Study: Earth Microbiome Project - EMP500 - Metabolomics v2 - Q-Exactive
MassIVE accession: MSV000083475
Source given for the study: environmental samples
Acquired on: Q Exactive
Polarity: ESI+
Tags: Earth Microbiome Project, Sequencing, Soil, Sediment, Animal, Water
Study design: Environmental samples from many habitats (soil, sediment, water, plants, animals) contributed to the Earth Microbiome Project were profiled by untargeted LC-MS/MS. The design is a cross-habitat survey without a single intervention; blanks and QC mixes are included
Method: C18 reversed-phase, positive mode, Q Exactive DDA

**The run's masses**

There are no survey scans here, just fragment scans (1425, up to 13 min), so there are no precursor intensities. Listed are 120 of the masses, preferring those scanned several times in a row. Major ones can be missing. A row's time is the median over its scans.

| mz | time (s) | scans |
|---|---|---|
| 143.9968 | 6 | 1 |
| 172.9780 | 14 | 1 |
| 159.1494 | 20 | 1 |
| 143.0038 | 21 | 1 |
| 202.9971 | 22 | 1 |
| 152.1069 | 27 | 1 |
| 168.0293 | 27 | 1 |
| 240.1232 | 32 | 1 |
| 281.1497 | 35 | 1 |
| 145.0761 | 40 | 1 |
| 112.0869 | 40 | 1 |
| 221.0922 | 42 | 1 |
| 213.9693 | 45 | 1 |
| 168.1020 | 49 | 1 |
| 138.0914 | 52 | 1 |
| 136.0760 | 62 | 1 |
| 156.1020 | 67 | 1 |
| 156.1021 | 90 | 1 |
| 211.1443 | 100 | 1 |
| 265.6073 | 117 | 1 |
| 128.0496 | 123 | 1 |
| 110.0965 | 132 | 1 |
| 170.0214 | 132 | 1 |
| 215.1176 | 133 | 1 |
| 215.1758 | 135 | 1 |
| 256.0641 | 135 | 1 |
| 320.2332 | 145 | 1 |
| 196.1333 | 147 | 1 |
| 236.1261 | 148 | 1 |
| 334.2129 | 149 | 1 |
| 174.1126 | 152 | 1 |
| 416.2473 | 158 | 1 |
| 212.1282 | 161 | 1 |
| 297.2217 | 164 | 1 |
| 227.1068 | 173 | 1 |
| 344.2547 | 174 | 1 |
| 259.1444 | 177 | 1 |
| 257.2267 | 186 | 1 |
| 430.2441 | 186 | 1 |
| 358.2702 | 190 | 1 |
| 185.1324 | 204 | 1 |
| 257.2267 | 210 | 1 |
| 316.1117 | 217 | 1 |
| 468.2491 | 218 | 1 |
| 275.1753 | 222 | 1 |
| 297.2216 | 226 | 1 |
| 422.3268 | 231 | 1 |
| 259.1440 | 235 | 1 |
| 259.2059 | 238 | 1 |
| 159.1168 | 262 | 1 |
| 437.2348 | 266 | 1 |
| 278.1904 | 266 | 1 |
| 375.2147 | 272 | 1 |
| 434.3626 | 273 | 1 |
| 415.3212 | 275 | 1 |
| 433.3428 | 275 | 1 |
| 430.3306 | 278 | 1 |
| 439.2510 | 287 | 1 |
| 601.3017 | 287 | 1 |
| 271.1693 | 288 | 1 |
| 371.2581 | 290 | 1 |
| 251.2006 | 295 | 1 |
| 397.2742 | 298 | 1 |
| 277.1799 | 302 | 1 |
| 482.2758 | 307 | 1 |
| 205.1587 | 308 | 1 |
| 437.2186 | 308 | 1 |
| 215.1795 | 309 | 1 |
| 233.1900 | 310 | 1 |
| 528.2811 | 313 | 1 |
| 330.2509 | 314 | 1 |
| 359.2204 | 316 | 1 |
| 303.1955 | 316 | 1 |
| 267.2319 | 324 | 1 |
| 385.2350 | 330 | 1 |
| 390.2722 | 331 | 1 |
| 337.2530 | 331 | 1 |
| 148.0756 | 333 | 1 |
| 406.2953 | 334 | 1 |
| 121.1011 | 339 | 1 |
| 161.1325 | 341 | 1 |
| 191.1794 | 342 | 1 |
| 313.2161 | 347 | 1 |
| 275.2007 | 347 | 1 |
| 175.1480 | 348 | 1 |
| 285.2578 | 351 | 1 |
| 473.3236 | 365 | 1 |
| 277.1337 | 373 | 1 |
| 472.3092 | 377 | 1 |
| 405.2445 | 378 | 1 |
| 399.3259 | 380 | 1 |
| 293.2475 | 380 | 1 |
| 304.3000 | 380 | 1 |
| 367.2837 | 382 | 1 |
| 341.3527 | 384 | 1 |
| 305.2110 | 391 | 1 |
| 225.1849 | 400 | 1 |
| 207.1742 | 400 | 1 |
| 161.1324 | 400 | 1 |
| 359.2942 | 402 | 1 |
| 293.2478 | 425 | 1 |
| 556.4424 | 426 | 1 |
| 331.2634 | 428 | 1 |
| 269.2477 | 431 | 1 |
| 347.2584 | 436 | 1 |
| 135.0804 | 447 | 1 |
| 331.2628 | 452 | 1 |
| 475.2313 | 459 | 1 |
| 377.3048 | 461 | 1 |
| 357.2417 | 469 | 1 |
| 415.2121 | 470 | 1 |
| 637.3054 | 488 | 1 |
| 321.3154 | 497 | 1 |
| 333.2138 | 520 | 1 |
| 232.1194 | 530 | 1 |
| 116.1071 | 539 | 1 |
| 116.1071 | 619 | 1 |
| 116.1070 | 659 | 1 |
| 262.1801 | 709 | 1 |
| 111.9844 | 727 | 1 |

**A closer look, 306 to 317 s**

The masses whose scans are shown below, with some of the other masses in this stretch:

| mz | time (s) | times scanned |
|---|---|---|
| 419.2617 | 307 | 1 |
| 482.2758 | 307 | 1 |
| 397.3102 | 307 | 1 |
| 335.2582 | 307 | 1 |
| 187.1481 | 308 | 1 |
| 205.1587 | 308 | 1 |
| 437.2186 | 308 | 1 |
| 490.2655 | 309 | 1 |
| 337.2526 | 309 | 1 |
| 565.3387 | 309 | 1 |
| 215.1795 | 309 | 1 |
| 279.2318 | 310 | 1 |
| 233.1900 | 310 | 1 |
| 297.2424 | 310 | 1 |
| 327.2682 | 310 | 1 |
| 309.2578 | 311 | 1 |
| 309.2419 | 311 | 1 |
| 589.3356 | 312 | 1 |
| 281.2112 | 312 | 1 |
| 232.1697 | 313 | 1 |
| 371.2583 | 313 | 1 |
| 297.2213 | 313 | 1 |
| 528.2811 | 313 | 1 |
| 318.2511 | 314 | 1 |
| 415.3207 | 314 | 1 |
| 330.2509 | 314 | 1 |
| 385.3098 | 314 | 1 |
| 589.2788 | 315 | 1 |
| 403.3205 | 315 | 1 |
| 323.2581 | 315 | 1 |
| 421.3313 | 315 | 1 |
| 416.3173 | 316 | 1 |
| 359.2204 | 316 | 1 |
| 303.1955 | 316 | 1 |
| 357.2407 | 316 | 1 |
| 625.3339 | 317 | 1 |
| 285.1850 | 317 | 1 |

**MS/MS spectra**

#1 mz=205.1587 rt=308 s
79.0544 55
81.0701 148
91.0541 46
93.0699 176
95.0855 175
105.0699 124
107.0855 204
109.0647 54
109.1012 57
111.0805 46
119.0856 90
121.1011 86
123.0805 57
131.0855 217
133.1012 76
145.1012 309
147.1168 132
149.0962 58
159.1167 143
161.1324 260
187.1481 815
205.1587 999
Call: Composition C14H21O+; not identified further.
Peaks:
- 79.0544: C6H7+ (loss of C8H14O)
- 81.0701: C6H9+ (loss of C8H12O)
- 91.0541: C7H7+ (loss of C7H14O)
- 93.0699: C7H9+ (loss of C7H12O)
- 95.0855: C7H11+ (loss of C7H10O)
- 105.0699: C8H9+ (loss of C6H12O)
- 107.0855: C8H11+ (loss of C6H10O)
- 109.0647: C7H9O+ (loss of C7H12)
- 109.1012: C8H13+ (loss of C6H8O)
- 111.0805: C7H11O+ (loss of C7H10)
- 119.0856: C9H11+ (loss of C5H10O)
- 123.0805: C8H11O+ (loss of C6H10)
- 131.0855: C10H11+ (loss of C4H10O)
- 149.0962: C10H13O+ (loss of C4H8)
- 159.1167: C12H15+ (loss of C2H6O)
- 161.1324: C12H17+ (loss of C2H4O)
- 187.1481: C14H19+ (loss of H2O)
- 205.1587: C14H21O+ (precursor)

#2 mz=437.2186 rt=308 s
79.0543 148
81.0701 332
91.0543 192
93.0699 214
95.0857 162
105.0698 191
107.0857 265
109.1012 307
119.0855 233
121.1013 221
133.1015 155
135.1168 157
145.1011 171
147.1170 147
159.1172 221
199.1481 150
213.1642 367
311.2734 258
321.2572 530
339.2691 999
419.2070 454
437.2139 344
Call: Mass differences fit H2O to 419.2070. Fragments with one fitting formula: 159.1172 C12H15+, 119.0855 C9H11+, 109.1012 C8H13+, 107.0857 C8H11+, 105.0698 C8H9+, 95.0857 C7H11+, 93.0699 C7H9+, 91.0543 C7H7+, 81.0701 C6H9+, 79.0543 C6H7+.

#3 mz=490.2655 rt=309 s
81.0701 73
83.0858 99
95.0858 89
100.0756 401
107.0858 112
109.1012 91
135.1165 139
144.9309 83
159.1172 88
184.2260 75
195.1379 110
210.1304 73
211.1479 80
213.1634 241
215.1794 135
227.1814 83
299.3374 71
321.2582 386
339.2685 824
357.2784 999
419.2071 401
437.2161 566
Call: Fragments with one fitting formula: 159.1172 C12H15+, 109.1012 C8H13+, 107.0858 C8H11+, 100.0756 C5H10NO+, 95.0858 C7H11+, 83.0858 C6H11+, 81.0701 C6H9+.

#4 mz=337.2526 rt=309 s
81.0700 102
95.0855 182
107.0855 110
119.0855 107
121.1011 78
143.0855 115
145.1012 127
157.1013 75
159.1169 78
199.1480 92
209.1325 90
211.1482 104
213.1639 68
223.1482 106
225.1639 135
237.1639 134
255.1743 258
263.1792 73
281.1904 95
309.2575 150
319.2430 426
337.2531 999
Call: Composition C24H33O+; not identified further.
Peaks:
- 81.0700: C6H9+
- 95.0855: C7H11+
- 107.0855: C8H11+
- 119.0855: C9H11+
- 143.0855: C11H11+ (loss of C13H22O)
- 157.1013: C12H13+ (loss of C12H20O)
- 159.1169: C12H15+ (loss of C12H18O)
- 199.1480: C15H19+ (loss of C9H14O)
- 209.1325: C16H17+ (loss of C8H16O)
- 211.1482: C16H19+ (loss of C8H14O)
- 213.1639: C16H21+ (loss of C8H12O)
- 223.1482: C17H19+ (loss of C7H14O)
- 225.1639: C17H21+ (loss of C7H12O)
- 237.1639: C18H21+ (loss of C6H12O)
- 255.1743: C18H23O+ (loss of C6H10)
- 263.1792: C20H23+ (loss of C4H10O)
- 281.1904: C20H25O+ (loss of C4H8)
- 309.2575: C23H33+ (loss of CO)
- 319.2430: C24H31+ (loss of H2O)
- 337.2531: C24H33O+ (precursor)

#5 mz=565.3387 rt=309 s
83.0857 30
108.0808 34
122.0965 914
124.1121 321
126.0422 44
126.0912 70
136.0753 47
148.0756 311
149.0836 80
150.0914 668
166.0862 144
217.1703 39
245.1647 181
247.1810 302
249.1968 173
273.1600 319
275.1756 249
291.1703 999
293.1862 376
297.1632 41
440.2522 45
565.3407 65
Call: Ion formula probably C32H45N4O5+.
Peaks:
- 122.0965: C8H12N+
- 124.1121: C8H14N+
- 126.0912: C7H12NO+
- 136.0753: C8H10NO+
- 148.0756: C9H10NO+
- 150.0914: C9H12NO+
- 166.0862: C9H12NO2+
- 245.1647: C15H21N2O+
- 247.1810: C15H23N2O+
- 249.1968: C15H25N2O+
- 273.1600: C16H21N2O2+
- 275.1756: C16H23N2O2+
- 291.1703: C16H23N2O3+
- 293.1862: C16H25N2O3+
- 297.1632: C23H21+
- 565.3407: C32H45N4O5+ (precursor)

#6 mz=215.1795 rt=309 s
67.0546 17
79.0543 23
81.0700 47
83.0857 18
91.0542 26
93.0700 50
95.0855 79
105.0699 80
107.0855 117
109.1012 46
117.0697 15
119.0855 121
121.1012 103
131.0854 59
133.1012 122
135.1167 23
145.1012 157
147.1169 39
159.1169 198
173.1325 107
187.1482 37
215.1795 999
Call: Composition C16H23+; not identified further.
Peaks:
- 67.0546: C5H7+ (loss of C11H16)
- 79.0543: C6H7+ (loss of C10H16)
- 81.0700: C6H9+ (loss of C10H14)
- 83.0857: C6H11+ (loss of C10H12)
- 91.0542: C7H7+ (loss of C9H16)
- 93.0700: C7H9+ (loss of C9H14)
- 95.0855: C7H11+ (loss of C9H12)
- 105.0699: C8H9+ (loss of C8H14)
- 107.0855: C8H11+ (loss of C8H12)
- 109.1012: C8H13+ (loss of C8H10)
- 117.0697: C9H9+ (loss of C7H14)
- 119.0855: C9H11+ (loss of C7H12)
- 131.0854: C10H11+ (loss of C6H12)
- 159.1169: C12H15+ (loss of C4H8)
- 173.1325: C13H17+ (loss of C3H6)
- 187.1482: C14H19+ (loss of C2H4)
- 215.1795: C16H23+ (precursor)

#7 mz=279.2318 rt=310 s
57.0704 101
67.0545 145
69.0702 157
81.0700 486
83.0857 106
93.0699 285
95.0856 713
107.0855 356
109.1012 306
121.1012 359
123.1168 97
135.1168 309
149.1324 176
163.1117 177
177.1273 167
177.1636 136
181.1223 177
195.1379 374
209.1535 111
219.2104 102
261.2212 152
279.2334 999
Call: Composition C18H31O2+; not identified further.
Peaks:
- 57.0704: C4H9+
- 67.0545: C5H7+
- 69.0702: C5H9+
- 81.0700: C6H9+ (loss of C12H22O2)
- 83.0857: C6H11+ (loss of C12H20O2)
- 93.0699: C7H9+ (loss of C11H22O2)
- 95.0856: C7H11+ (loss of C11H20O2)
- 107.0855: C8H11+ (loss of C10H20O2)
- 109.1012: C8H13+ (loss of C10H18O2)
- 123.1168: C9H15+ (loss of C9H16O2)
- 149.1324: C11H17+ (loss of C7H14O2)
- 163.1117: C11H15O+ (loss of C7H16O)
- 177.1273: C12H17O+ (loss of C6H14O)
- 177.1636: C13H21+ (loss of C5H10O2)
- 181.1223: C11H17O2+ (loss of C7H14)
- 195.1379: C12H19O2+ (loss of C6H12)
- 209.1535: C13H21O2+ (loss of C5H10)
- 219.2104: C16H27+ (loss of C2H4O2)
- 261.2212: C18H29O+ (loss of H2O)
- 279.2334: C18H31O2+ (precursor)

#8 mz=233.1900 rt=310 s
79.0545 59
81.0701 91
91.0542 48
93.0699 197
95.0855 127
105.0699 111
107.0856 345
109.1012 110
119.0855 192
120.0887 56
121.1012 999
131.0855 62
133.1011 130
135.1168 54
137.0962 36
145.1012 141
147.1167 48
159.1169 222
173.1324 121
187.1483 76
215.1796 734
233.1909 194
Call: Composition C16H25O+; not identified further.
Peaks:
- 79.0545: C6H7+ (loss of C10H18O)
- 81.0701: C6H9+ (loss of C10H16O)
- 91.0542: C7H7+ (loss of C9H18O)
- 93.0699: C7H9+ (loss of C9H16O)
- 95.0855: C7H11+ (loss of C9H14O)
- 105.0699: C8H9+ (loss of C8H16O)
- 107.0856: C8H11+ (loss of C8H14O)
- 109.1012: C8H13+ (loss of C8H12O)
- 119.0855: C9H11+ (loss of C7H14O)
- 131.0855: C10H11+ (loss of C6H14O)
- 159.1169: C12H15+ (loss of C4H10O)
- 173.1324: C13H17+ (loss of C3H8O)
- 187.1483: C14H19+ (loss of C2H6O)
- 215.1796: C16H23+ (loss of H2O)
- 233.1909: C16H25O+ (precursor)

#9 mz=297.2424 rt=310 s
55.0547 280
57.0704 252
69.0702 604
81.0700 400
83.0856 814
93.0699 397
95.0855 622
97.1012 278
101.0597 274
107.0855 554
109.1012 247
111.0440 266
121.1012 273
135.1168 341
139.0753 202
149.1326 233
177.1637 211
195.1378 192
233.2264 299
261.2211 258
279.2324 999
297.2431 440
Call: Composition C18H33O3+; not identified further.
Peaks:
- 55.0547: C4H7+
- 57.0704: C4H9+
- 69.0702: C5H9+
- 81.0700: C6H9+
- 83.0856: C6H11+
- 93.0699: C7H9+
- 95.0855: C7H11+
- 97.1012: C7H13+
- 101.0597: C5H9O2+ (loss of C13H24O)
- 107.0855: C8H11+ (loss of C10H22O3)
- 109.1012: C8H13+ (loss of C10H20O3)
- 111.0440: C6H7O2+ (loss of C12H26O)
- 139.0753: C8H11O2+ (loss of C10H22O)
- 149.1326: C11H17+ (loss of C7H16O3)
- 177.1637: C13H21+ (loss of C5H12O3)
- 195.1378: C12H19O2+ (loss of C6H14O)
- 233.2264: C17H29+ (loss of CH2O2 + H2O)
- 261.2211: C18H29O+ (loss of 2 H2O)
- 279.2324: C18H31O2+ (loss of H2O)
- 297.2431: C18H33O3+ (precursor)

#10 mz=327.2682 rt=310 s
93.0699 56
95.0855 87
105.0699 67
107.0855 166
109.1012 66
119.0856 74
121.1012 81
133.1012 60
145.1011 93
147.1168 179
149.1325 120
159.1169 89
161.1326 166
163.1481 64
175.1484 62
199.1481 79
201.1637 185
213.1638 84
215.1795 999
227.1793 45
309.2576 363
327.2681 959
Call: Composition C23H35O+; not identified further.
Peaks:
- 93.0699: C7H9+
- 95.0855: C7H11+
- 105.0699: C8H9+
- 107.0855: C8H11+
- 109.1012: C8H13+
- 119.0856: C9H11+
- 149.1325: C11H17+ (loss of C12H18O)
- 159.1169: C12H15+ (loss of C11H20O)
- 161.1326: C12H17+ (loss of C11H18O)
- 163.1481: C12H19+ (loss of C11H16O)
- 175.1484: C13H19+ (loss of C10H16O)
- 199.1481: C15H19+ (loss of C8H16O)
- 201.1637: C15H21+ (loss of C8H14O)
- 213.1638: C16H21+ (loss of C7H14O)
- 215.1795: C16H23+ (loss of C7H12O)
- 227.1793: C17H23+ (loss of C6H12O)
- 309.2576: C23H33+ (loss of H2O)
- 327.2681: C23H35O+ (precursor)

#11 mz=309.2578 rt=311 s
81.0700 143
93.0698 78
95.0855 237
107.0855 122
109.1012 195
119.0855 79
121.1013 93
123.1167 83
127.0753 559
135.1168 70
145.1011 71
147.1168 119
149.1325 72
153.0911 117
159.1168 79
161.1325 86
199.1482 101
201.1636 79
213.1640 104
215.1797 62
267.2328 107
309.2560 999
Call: Composition C23H33+; not identified further. Another ion of the same compound would help confirm this.
Peaks:
- 81.0700: C6H9+
- 93.0698: C7H9+
- 95.0855: C7H11+
- 107.0855: C8H11+
- 109.1012: C8H13+
- 119.0855: C9H11+ (loss of C14H22)
- 123.1167: C9H15+ (loss of C14H18)
- 149.1325: C11H17+ (loss of C12H16)
- 159.1168: C12H15+ (loss of C11H18)
- 161.1325: C12H17+ (loss of C11H16)
- 199.1482: C15H19+ (loss of C8H14)
- 201.1636: C15H21+ (loss of C8H12)
- 213.1640: C16H21+ (loss of C7H12)
- 215.1797: C16H23+ (loss of C7H10)
- 309.2560: C23H33+ (precursor)

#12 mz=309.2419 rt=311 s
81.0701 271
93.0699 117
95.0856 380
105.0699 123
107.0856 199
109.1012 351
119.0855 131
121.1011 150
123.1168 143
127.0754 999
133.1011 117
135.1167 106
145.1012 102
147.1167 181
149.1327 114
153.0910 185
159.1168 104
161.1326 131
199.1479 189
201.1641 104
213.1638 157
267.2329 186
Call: Ion formula probably C19H33O3+.
Peaks:
- 81.0701: C6H9+
- 93.0699: C7H9+
- 95.0856: C7H11+
- 105.0699: C8H9+
- 107.0856: C8H11+
- 109.1012: C8H13+
- 119.0855: C9H11+ (loss of C10H22O3)
- 123.1168: C9H15+ (loss of C10H18O3)
- 127.0754: C7H11O2+ (loss of C12H22O)
- 149.1327: C11H17+ (loss of C8H16O3)
- 153.0910: C9H13O2+ (loss of C10H20O)
- 159.1168: C12H15+
- 161.1326: C12H17+ (loss of C7H16O3)
- 213.1638: C16H21+
- 267.2329: C17H31O2+ (loss of C2H2O)

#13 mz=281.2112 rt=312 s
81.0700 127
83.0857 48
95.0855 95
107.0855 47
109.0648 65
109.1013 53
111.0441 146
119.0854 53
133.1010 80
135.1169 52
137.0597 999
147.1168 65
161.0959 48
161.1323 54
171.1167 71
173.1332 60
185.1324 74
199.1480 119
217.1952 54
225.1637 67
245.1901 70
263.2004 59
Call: Composition C17H29O3+; not identified further.
Peaks:
- 81.0700: C6H9+
- 83.0857: C6H11+ (loss of C11H18O3)
- 95.0855: C7H11+ (loss of C10H18O3)
- 107.0855: C8H11+ (loss of C9H18O3)
- 109.0648: C7H9O+ (loss of C10H20O2)
- 109.1013: C8H13+ (loss of C9H16O3)
- 111.0441: C6H7O2+ (loss of C11H22O)
- 119.0854: C9H11+ (loss of C8H18O3)
- 137.0597: C8H9O2+ (loss of C9H20O)
- 161.1323: C12H17+ (loss of C5H12O3)
- 185.1324: C14H17+
- 199.1480: C15H19+
- 217.1952: C16H25+ (loss of CH2O2 + H2O)
- 245.1901: C17H25O+ (loss of 2 H2O)
- 263.2004: C17H27O2+ (loss of H2O)

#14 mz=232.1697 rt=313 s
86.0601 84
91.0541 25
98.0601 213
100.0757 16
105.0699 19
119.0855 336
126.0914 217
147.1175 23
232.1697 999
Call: Composition C15H22NO+; not identified further. Class: Benzene and substituted derivatives.
Peaks:
- 86.0601: C4H8NO+ (loss of C11H14)
- 91.0541: C7H7+ (loss of C8H15NO)
- 98.0601: C5H8NO+ (loss of C10H14)
- 100.0757: C5H10NO+ (loss of C10H12)
- 105.0699: C8H9+ (loss of C7H13NO)
- 119.0855: C9H11+ (loss of C6H11NO)
- 126.0914: C7H12NO+ (loss of C8H10)
- 232.1697: C15H22NO+ (precursor)

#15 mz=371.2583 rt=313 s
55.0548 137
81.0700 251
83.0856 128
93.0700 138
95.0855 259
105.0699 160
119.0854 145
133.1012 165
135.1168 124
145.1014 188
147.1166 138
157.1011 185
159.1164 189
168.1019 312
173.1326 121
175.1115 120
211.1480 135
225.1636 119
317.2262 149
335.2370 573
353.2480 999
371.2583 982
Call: C24H35O3+; most likely C24H38O5 as [M+H-2H2O]+. No structure assigned.
Peaks:
- 55.0548: C4H7+
- 81.0700: C6H9+
- 83.0856: C6H11+
- 93.0700: C7H9+
- 95.0855: C7H11+
- 105.0699: C8H9+
- 119.0854: C9H11+
- 157.1011: C12H13+
- 159.1164: C12H15+
- 173.1326: C13H17+ (loss of C11H18O3)
- 175.1115: C12H15O+ (loss of C12H20O2)
- 211.1480: C16H19+ (loss of C8H16O3)
- 225.1636: C17H21+ (loss of C7H14O3)
- 317.2262: C24H29+ (loss of 3 H2O)
- 335.2370: C24H31O+ (loss of 2 H2O)
- 353.2480: C24H33O2+ (loss of H2O)
- 371.2583: C24H35O3+ (precursor)
Ranked candidates for C24H38O5 [M+H-2H2O]+:
- CC(CCC(=O)O)C1CCC2C3C(=CC(O)C12C)C1(C)CCC(O)CC1CC3O (0.12)
- CC(CCC(=O)O)C1CCC2C3C(=O)C(O)C4CC(O)CCC4(C)C3CCC12C (0.10)
- CC(CCC(=O)O)C1CCC2C3C(O)C=C4CC(O)CCC4(C)C3C(O)CC12C (0.03)
- none of these (0.75)

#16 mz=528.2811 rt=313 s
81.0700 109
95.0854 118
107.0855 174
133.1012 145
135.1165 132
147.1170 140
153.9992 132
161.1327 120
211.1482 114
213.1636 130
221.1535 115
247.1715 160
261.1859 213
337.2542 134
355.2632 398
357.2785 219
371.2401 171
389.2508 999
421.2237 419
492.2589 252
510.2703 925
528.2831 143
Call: Mass differences fit H2O to 510.2703, 2 H2O to 492.2589. Fragments with one fitting formula: 161.1327 C12H17+, 107.0855 C8H11+, 95.0854 C7H11+, 81.0700 C6H9+.

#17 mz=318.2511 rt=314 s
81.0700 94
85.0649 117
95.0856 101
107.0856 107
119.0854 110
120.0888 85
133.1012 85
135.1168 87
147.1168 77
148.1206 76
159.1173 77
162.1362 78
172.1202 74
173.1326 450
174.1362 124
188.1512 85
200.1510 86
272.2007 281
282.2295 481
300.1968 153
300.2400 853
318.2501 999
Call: Ion formula probably C21H33O2+. The selected precursor is its M+1 isotope peak.

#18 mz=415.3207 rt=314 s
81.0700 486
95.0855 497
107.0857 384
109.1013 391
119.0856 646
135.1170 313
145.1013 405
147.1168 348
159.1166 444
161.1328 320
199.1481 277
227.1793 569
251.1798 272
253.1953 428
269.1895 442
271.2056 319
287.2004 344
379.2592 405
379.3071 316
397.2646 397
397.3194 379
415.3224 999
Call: Composition C27H43O3+; not identified further.
Peaks:
- 81.0700: C6H9+
- 95.0855: C7H11+
- 107.0857: C8H11+
- 109.1013: C8H13+
- 119.0856: C9H11+
- 159.1166: C12H15+
- 161.1328: C12H17+
- 199.1481: C15H19+
- 227.1793: C17H23+ (loss of C10H20O3)
- 253.1953: C19H25+ (loss of C8H18O3)
- 269.1895: C19H25O+ (loss of C8H18O2)
- 271.2056: C19H27O+ (loss of C8H16O2)
- 287.2004: C19H27O2+ (loss of C8H16O)
- 415.3224: C27H43O3+ (precursor)

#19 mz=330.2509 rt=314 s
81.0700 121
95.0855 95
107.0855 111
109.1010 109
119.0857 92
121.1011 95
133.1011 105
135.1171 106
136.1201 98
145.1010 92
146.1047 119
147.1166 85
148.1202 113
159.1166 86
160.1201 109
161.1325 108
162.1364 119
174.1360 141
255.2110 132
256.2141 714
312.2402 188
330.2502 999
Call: Mass differences fit H2O to 312.2402. Fragments with one fitting formula: 161.1325 C12H17+, 119.0857 C9H11+, 109.1010 C8H13+, 107.0855 C8H11+, 95.0855 C7H11+, 81.0700 C6H9+.

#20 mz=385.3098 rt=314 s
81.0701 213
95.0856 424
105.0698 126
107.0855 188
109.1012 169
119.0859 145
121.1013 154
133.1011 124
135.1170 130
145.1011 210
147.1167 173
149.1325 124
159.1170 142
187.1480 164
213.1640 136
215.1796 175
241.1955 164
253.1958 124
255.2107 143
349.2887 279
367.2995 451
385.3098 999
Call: Composition C26H41O2+; not identified further.
Peaks:
- 81.0701: C6H9+
- 95.0856: C7H11+
- 105.0698: C8H9+
- 107.0855: C8H11+
- 109.1012: C8H13+
- 119.0859: C9H11+
- 149.1325: C11H17+
- 159.1170: C12H15+
- 187.1480: C14H19+ (loss of C12H22O2)
- 213.1640: C16H21+ (loss of C10H20O2)
- 215.1796: C16H23+ (loss of C10H18O2)
- 241.1955: C18H25+ (loss of C8H16O2)
- 253.1958: C19H25+ (loss of C7H16O2)
- 255.2107: C19H27+ (loss of C7H14O2)
- 349.2887: C26H37+ (loss of 2 H2O)
- 367.2995: C26H39O+ (loss of H2O)
- 385.3098: C26H41O2+ (precursor)

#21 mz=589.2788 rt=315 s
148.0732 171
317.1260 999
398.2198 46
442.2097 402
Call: Candidate ion formulas, none certain: C34H38N4NaO4+, score 0.13.

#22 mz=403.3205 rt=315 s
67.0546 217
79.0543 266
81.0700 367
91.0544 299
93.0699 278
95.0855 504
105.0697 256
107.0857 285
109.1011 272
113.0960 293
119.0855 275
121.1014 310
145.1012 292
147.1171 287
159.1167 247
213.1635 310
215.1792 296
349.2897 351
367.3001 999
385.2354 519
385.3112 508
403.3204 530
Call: C26H43O3+; most likely C26H46O5 as [M+H-2H2O]+. No structure assigned.
Peaks:
- 67.0546: C5H7+
- 79.0543: C6H7+
- 81.0700: C6H9+
- 91.0544: C7H7+
- 93.0699: C7H9+
- 95.0855: C7H11+
- 105.0697: C8H9+
- 107.0857: C8H11+
- 109.1011: C8H13+
- 113.0960: C7H13O+
- 119.0855: C9H11+
- 159.1167: C12H15+
- 213.1635: C16H21+ (loss of C10H22O3)
- 215.1792: C16H23+ (loss of C10H20O3)
- 349.2897: C26H37+ (loss of 3 H2O)
- 367.3001: C26H39O+ (loss of 2 H2O)
- 385.3112: C26H41O2+ (loss of H2O)
- 403.3204: C26H43O3+ (precursor)
Ranked candidates for C26H46O5 [M+H-2H2O]+:
- CC(O)C(O)CCC(C)C1CCC2C3C(O)CC4CC(O)CCC4(C)C3CC(O)C12C (0.19)
- CC(CCC(O)CCO)C1CCC2C3C(O)CC4CC(O)CCC4(C)C3CC(O)C12C (0.13)
- none of these (0.68)

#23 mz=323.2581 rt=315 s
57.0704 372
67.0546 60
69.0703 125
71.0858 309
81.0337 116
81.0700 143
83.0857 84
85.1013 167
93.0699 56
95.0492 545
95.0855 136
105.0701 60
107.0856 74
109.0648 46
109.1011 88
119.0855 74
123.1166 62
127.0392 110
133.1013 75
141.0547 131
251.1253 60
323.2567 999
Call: C20H35O3+; most likely C20H34O3 as [M+H]+. No structure assigned.
Peaks:
- 57.0704: C4H9+
- 67.0546: C5H7+
- 69.0703: C5H9+
- 71.0858: C5H11+
- 81.0337: C5H5O+
- 81.0700: C6H9+
- 83.0857: C6H11+
- 85.1013: C6H13+
- 93.0699: C7H9+
- 95.0492: C6H7O+
- 95.0855: C7H11+
- 105.0701: C8H9+
- 107.0856: C8H11+
- 109.0648: C7H9O+
- 109.1011: C8H13+
- 119.0855: C9H11+
- 123.1166: C9H15+
- 127.0392: C6H7O3+ (loss of C14H28)
- 141.0547: C7H9O3+ (loss of C13H26)
- 323.2567: C20H35O3+ (precursor)
Ranked candidates for C20H34O3 [M+H]+:
- CCCCCCCCCCCCCCc1ccc(CC(=O)O)o1 (in silico) (0.14)
- 3-[(E)-hexadec-1-enyl]oxolane-2,5-dione, CCCCCCCCCCCCCCC=CC1CC(=O)OC1=O (0.06)
- none of these (0.80)

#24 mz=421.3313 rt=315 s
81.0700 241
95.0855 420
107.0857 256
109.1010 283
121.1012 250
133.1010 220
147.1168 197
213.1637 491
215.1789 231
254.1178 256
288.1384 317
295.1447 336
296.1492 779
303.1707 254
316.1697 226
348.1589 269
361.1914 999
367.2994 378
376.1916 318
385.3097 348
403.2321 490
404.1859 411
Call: Elutes with scan 22, and the two masses fit one molecule, C26H46O5, as [M+H-2H2O]+ there and [M+H-H2O]+ here. That would make the ion C26H45O4+.
Peaks:
- 81.0700: C6H9+
- 95.0855: C7H11+
- 107.0857: C8H11+
- 109.1010: C8H13+
- 213.1637: C16H21+
- 215.1789: C16H23+
- 367.2994: C26H39O+ (loss of 3 H2O)
- 385.3097: C26H41O2+ (loss of 2 H2O)

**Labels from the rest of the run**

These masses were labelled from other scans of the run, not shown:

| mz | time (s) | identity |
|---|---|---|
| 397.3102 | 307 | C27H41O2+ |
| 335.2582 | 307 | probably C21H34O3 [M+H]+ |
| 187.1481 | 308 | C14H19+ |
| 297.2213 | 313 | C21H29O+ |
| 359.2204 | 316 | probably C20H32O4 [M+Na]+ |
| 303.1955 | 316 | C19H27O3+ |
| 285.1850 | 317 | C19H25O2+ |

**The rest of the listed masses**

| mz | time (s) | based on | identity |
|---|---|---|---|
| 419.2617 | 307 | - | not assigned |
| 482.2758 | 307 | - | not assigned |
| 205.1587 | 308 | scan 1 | C14H21O+ |
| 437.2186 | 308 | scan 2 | not assigned |
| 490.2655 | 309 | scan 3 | not assigned |
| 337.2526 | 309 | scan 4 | C24H33O+ |
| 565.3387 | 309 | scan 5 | tentatively C32H45N4O5+ |
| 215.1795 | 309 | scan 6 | C16H23+ |
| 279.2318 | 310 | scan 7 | C18H31O2+ |
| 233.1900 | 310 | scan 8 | C16H25O+ |
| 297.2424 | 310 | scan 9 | C18H33O3+ |
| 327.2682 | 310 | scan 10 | C23H35O+ |
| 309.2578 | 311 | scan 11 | probably C23H33+ |
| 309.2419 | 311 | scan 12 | tentatively C19H33O3+ |
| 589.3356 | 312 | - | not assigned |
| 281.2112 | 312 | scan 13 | C17H29O3+ |
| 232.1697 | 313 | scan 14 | C15H22NO+ |
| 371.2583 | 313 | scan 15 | probably C24H38O5 [M+H-2H2O]+ |
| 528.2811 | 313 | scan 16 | not assigned |
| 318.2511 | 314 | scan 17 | perhaps an isotope peak of C21H33O2+ |
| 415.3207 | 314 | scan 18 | C27H43O3+ |
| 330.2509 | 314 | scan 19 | not assigned |
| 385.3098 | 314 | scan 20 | C26H41O2+ |
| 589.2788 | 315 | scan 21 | not assigned |
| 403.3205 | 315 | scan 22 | probably C26H46O5 [M+H-2H2O]+ |
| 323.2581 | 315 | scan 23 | probably C20H34O3 [M+H]+ |
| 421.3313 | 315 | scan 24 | C26H45O4+ |
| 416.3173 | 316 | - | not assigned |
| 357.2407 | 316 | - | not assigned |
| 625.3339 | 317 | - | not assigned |